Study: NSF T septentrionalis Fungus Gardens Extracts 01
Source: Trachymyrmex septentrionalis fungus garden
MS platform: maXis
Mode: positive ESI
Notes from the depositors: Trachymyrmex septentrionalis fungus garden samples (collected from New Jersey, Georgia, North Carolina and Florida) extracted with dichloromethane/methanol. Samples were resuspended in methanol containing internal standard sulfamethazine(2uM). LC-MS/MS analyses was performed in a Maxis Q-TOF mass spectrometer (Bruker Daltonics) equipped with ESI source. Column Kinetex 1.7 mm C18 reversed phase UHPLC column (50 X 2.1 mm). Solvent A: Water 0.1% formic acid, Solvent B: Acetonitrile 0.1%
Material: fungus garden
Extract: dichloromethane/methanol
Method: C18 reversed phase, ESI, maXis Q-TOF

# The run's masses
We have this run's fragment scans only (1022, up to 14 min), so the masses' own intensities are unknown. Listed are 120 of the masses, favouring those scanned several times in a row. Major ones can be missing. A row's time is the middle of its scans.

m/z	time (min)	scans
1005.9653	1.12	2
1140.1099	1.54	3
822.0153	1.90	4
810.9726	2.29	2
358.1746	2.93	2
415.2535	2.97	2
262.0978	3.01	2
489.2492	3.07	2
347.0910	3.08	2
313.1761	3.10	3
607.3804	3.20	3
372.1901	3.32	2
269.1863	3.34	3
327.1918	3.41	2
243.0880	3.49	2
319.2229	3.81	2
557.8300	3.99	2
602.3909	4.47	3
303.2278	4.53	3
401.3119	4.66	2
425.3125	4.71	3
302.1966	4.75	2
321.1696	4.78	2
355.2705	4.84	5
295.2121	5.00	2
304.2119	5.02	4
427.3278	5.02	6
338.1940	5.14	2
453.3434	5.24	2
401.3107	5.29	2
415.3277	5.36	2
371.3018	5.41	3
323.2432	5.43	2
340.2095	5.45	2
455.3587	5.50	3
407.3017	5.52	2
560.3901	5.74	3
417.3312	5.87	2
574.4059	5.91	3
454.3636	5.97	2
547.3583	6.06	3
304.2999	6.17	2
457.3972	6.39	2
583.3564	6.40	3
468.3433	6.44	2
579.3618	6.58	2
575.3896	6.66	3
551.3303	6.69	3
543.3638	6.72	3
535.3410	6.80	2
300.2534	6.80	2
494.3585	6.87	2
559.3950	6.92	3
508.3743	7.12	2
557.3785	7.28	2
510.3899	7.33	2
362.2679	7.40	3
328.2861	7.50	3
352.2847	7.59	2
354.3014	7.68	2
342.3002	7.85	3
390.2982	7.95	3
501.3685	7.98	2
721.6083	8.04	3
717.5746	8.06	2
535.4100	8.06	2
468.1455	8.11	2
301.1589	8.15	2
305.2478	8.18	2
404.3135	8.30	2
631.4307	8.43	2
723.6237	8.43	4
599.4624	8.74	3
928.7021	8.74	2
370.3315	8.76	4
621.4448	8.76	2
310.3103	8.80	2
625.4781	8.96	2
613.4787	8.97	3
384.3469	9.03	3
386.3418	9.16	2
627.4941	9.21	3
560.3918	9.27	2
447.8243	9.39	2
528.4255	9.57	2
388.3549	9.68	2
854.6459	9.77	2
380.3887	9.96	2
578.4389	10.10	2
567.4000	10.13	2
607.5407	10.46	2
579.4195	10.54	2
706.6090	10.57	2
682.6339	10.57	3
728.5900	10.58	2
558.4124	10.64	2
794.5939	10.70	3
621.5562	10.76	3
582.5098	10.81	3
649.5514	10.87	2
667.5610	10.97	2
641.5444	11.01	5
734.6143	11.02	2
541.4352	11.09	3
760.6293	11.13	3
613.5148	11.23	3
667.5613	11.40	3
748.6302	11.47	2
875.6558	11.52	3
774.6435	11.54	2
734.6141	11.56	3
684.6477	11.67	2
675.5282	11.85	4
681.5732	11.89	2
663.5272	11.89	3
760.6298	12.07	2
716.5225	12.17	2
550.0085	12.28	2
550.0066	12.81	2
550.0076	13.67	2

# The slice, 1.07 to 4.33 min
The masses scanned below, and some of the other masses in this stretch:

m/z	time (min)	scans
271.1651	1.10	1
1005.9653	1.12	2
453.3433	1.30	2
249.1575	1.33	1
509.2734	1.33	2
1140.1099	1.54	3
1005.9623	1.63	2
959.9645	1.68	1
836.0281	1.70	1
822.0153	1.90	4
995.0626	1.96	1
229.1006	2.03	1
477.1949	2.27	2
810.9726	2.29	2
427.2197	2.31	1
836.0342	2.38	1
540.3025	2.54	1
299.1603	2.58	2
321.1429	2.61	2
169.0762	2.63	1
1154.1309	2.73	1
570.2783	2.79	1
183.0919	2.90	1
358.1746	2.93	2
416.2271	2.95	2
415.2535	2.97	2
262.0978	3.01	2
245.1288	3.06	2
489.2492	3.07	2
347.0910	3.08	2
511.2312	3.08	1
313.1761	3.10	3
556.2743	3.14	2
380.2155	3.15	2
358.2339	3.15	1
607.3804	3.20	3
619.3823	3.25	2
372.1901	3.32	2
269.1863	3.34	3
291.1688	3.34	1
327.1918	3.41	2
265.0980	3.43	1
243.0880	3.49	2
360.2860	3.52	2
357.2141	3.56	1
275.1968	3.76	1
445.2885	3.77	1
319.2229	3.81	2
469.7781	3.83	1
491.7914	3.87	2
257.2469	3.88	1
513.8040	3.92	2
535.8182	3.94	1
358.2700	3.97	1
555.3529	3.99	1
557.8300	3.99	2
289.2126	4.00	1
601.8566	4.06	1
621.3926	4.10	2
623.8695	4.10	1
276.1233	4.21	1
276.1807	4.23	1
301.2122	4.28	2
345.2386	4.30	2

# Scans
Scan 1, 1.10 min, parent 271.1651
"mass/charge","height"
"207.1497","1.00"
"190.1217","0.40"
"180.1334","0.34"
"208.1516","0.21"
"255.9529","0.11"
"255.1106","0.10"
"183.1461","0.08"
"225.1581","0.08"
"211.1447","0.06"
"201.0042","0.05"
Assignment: Best ion formula, uncertain: C13H23N2O4+.
Possible structures for C13H22N2O4 [M+H]+ (probability):
0.16 2-amino-3-(4-heptyl-3-oxo-1,2-oxazol-5-yl)propanoic acid, CCCCCCCc1c(CC(N)C(=O)O)o[nH]c1=O
0.84 other

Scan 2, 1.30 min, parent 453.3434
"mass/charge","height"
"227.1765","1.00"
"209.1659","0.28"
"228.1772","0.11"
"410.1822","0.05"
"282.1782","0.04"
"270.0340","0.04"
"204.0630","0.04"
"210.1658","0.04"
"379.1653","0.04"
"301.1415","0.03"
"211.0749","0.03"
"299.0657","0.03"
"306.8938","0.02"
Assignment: Best ion formula, uncertain: C24H45N4O4+. This scan alone may not settle the call.

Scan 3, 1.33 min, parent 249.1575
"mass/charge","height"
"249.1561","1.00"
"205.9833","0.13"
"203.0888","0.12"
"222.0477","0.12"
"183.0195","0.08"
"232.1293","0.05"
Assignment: Composition C12H22N2NaO2+; not identified further. Another ion of the same compound would help confirm this.

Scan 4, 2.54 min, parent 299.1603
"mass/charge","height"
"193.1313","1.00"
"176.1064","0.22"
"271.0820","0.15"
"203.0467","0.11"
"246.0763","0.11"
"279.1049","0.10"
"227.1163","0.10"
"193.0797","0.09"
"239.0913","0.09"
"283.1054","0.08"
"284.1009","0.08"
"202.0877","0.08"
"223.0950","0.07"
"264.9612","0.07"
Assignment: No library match. Candidate ion formulas, none certain: C14H23N2O5+ 0.09.

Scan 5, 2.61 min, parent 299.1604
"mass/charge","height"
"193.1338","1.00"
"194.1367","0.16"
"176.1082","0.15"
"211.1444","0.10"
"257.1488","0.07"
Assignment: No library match. Candidate ion formulas, none certain: C14H23N2O5+ 0.12.

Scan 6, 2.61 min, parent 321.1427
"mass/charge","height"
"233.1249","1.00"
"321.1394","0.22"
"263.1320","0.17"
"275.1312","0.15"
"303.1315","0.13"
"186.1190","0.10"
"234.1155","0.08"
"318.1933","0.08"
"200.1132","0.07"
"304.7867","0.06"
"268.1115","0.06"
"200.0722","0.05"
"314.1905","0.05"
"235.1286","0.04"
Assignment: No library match. Candidate ion formulas, none certain: C16H21N2O5+ 0.51. If right, neutral C16H20N2O5, [M+H]+. Mass differences fit H2O to 303.1315.

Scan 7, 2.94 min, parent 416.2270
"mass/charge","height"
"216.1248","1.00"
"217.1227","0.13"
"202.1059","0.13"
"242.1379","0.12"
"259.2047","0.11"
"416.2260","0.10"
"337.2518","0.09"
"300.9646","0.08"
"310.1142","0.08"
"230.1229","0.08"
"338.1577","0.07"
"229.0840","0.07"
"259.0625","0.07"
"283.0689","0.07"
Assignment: Best ion formula, uncertain: C21H30N5O4+. This scan alone may not settle the call.

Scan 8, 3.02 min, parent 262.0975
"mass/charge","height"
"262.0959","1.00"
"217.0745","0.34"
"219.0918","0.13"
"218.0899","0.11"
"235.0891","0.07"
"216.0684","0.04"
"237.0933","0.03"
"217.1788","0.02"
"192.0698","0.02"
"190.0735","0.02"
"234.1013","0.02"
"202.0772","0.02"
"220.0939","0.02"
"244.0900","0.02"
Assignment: Best ion formula, uncertain: C16H12N3O+. This scan alone may not settle the call.

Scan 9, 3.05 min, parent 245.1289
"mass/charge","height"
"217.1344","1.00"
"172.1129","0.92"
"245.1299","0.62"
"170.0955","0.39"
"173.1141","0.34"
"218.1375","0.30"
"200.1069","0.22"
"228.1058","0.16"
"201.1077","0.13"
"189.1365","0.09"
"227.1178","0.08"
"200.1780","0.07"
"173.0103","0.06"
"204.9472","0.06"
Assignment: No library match. No formula scored well. Mass differences fit CO to 217.1344, CH3NO to 200.1069.

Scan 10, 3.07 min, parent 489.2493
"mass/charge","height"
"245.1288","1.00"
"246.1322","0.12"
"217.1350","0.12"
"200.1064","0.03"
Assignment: Composition C28H33N4O4+; not identified further.

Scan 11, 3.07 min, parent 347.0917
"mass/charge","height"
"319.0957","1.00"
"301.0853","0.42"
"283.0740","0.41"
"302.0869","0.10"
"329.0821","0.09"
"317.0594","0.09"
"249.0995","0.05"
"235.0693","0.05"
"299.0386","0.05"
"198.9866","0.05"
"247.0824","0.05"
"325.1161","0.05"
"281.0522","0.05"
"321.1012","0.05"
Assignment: Composition C21H15O5+; not identified further.

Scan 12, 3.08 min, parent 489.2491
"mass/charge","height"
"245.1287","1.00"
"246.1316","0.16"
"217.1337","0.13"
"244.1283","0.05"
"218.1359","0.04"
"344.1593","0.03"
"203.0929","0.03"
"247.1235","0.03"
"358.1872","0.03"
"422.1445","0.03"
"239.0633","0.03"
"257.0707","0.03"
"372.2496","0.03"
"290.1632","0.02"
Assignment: Best ion formula, uncertain: C28H33N4O4+.

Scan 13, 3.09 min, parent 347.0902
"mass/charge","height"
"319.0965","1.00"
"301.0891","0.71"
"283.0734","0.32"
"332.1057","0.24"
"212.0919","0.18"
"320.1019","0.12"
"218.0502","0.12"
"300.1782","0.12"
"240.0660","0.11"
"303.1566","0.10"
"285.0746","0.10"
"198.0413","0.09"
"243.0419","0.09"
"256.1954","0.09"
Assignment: Best ion formula, uncertain: C21H15O5+. This scan alone may not settle the call.

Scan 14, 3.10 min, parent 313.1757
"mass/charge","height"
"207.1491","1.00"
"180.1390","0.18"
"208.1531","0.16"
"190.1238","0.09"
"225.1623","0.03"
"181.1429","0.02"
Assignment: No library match. Candidate ion formulas, none certain: C15H25N2O5+ 0.60. If right, neutral C15H24N2O5, [M+H]+.

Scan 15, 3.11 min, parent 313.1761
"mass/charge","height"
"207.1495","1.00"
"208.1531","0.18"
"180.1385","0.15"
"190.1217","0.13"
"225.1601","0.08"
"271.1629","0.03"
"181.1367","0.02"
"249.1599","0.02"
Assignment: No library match. Candidate ion formulas, none certain: C15H25N2O5+ 0.22.

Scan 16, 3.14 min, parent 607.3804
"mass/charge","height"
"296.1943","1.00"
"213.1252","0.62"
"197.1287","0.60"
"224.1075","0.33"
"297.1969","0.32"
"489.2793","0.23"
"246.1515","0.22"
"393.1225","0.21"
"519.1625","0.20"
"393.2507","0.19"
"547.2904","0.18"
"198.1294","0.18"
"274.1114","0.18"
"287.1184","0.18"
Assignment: [M+H]+ of C30H50N6O7; a weak lead is CC(C)C(NC(=O)C1CCCN1)C(=O)NC(C(=O)NC(C(=O)N1CCCC1C(=O)N1CCCC1C(=O)O)C(C)C)C(C)C or something close to it. This scan alone may not settle the call.

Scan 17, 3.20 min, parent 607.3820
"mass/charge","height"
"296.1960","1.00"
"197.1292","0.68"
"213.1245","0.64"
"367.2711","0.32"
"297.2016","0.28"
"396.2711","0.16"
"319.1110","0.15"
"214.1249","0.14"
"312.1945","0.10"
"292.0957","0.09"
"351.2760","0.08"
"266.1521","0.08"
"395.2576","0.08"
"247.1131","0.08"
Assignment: Best ion formula, uncertain: C30H51N6O7+.
Possible structures for C30H50N6O7 [M+H]+ (probability):
0.38 CC(C)C(NC(=O)C1CCCN1)C(=O)NC(C(=O)NC(C(=O)N1CCCC1C(=O)N1CCCC1C(=O)O)C(C)C)C(C)C
0.62 other

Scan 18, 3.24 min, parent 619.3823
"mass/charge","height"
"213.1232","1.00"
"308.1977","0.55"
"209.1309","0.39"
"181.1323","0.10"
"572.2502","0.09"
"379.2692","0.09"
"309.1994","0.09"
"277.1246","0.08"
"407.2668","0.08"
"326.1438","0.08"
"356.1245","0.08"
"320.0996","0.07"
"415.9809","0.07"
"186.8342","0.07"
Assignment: C31H51N6O7+; most likely C31H50N6O7 as [M+H]+. No structure assigned. This scan alone may not settle the call.

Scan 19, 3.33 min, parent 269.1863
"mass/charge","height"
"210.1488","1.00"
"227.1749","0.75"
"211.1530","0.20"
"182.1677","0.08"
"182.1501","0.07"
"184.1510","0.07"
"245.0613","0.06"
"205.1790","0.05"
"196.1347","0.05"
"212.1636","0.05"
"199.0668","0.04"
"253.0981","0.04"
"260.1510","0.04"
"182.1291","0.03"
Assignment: Best ion formula, uncertain: C17H26NaO+. May be an in-source fragment. Some main peaks are unassigned, so the spectrum may be mixed.

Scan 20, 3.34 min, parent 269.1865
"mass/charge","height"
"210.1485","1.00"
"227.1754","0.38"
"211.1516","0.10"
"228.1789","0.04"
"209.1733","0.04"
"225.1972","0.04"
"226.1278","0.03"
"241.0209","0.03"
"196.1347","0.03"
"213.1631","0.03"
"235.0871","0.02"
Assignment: Best ion formula, uncertain: C17H26NaO+. May be an in-source fragment. Some main peaks are unassigned, so the spectrum may be mixed.

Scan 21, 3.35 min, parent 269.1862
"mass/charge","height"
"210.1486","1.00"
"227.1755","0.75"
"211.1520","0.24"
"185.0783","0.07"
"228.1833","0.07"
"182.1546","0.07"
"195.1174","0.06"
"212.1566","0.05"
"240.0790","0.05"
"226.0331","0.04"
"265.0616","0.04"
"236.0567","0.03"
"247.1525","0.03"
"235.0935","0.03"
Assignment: Best ion formula, uncertain: C17H26NaO+. May be an in-source fragment. Some main peaks are unassigned, so the spectrum may be mixed.

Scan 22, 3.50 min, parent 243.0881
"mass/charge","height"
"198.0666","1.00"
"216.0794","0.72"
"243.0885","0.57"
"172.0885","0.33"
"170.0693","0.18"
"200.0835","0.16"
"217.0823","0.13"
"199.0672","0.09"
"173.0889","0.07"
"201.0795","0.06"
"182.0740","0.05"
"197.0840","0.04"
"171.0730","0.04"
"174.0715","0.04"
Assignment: Best ion formula, uncertain: C12H11N4O2+. This scan alone may not settle the call.

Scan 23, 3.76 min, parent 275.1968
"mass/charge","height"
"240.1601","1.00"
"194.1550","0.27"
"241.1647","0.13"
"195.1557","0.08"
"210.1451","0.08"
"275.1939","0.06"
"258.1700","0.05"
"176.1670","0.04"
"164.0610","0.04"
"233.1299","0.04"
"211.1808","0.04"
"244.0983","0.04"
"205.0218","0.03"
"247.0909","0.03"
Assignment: Best ion formula, uncertain: C13H27N2O4+. This scan alone may not settle the call.

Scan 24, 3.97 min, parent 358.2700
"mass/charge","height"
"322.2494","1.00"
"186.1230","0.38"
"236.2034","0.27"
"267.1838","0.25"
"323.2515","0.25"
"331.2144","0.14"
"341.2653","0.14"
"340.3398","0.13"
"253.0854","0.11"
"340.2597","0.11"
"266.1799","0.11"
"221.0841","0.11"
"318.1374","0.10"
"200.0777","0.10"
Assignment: Best ion formula, uncertain: C18H36N3O4+.

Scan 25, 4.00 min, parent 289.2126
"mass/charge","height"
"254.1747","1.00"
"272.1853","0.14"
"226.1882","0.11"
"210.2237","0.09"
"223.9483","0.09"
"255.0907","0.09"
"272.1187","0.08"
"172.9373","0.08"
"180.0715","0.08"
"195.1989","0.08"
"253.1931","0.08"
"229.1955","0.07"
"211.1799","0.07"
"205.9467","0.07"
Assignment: Best ion formula, uncertain: C14H29N2O4+.

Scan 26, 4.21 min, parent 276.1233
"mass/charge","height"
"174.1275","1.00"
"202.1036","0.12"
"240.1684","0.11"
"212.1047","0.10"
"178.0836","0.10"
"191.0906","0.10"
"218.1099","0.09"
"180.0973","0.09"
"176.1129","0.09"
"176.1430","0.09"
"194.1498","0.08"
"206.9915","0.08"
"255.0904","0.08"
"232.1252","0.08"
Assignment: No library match. Candidate ion formulas, none certain: C15H18NO4+ 0.20.

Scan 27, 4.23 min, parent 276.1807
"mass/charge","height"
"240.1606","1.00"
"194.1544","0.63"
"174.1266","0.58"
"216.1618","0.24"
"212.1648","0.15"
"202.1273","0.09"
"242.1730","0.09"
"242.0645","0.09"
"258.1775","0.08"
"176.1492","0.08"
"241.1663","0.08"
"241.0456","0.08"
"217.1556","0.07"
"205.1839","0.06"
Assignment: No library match. No formula scored well. Mass differences fit 2 H2O to 240.1606, CH2O2 + H2O to 212.1648.

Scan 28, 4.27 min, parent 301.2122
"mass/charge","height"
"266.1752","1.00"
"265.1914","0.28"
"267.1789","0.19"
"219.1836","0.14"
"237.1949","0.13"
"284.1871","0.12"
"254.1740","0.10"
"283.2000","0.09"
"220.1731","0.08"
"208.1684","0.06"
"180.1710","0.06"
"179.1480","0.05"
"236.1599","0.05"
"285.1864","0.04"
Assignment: Composition C15H29N2O4+; not identified further.

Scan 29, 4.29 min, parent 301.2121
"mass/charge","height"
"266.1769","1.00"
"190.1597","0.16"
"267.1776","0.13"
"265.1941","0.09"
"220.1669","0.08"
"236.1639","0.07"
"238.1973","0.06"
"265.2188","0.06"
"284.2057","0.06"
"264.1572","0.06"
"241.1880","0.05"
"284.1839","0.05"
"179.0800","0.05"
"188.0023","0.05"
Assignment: Best ion formula, uncertain: C15H29N2O4+. This spectrum alone may not be enough to confirm it.

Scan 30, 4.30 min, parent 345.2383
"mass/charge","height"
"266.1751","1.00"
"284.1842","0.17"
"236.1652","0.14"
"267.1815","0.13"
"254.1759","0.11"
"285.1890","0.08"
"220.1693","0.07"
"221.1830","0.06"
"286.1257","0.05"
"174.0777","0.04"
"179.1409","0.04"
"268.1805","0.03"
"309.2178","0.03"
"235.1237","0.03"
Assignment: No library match. Candidate ion formulas, none certain: C17H33N2O5+ 0.38. Mass differences fit C3H9NO2 to 254.1759.

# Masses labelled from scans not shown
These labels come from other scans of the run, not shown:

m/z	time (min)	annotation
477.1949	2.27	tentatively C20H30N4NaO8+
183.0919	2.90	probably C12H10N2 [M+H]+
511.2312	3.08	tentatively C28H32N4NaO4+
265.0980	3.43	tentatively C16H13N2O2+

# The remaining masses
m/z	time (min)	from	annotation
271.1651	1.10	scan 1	tentatively C13H23N2O4+
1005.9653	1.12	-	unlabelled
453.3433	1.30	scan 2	tentatively C24H45N4O4+
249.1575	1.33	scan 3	probably C12H22N2NaO2+
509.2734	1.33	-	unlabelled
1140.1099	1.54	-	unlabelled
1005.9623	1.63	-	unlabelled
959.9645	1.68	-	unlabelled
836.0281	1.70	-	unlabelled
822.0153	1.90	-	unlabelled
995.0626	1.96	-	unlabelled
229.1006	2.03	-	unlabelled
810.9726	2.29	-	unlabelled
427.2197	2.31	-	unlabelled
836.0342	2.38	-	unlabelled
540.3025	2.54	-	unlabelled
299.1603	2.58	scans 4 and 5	unlabelled
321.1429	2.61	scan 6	unlabelled
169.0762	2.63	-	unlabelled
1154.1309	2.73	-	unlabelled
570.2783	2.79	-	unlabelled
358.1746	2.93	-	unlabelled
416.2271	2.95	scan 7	tentatively C21H30N5O4+
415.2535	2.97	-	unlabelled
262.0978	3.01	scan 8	tentatively C16H12N3O+
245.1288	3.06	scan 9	unlabelled
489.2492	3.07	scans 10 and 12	C28H33N4O4+
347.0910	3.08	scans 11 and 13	C21H15O5+
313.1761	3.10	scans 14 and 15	unlabelled
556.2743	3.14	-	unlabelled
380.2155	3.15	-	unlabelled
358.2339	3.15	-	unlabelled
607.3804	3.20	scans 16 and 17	tentatively CC(C)C(NC(=O)C1CCCN1)C(=O)NC(C(=O)NC(C(=O)N1CCCC1C(=O)N1CCCC1C(=O)O)C(C)C)C(C)C or an isomer, C30H50N6O7 [M+H]+
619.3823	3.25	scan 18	probably C31H50N6O7 [M+H]+
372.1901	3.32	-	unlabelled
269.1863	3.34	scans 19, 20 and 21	tentatively C17H26NaO+ (the spectrum may be mixed)
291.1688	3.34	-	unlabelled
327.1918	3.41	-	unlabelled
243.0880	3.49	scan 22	tentatively C12H11N4O2+
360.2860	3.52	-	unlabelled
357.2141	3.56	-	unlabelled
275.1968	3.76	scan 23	tentatively C13H27N2O4+
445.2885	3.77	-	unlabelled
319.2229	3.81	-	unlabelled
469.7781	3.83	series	likely an ethoxylated polymer, in a series with steps of C2H4O
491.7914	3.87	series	likely an ethoxylated polymer, in a series with steps of C2H4O
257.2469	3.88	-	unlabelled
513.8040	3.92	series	likely an ethoxylated polymer, in a series with steps of C2H4O
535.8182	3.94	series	likely an ethoxylated polymer, in a series with steps of C2H4O
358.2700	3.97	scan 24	tentatively C18H36N3O4+
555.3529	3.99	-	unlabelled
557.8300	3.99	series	likely an ethoxylated polymer, in a series with steps of C2H4O
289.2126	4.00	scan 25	tentatively C14H29N2O4+
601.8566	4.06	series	likely an ethoxylated polymer, in a series with steps of C2H4O
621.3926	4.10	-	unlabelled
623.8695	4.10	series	likely an ethoxylated polymer, in a series with steps of C2H4O
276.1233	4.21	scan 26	unlabelled
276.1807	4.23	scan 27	unlabelled
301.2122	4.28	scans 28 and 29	C15H29N2O4+
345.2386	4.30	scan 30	unlabelled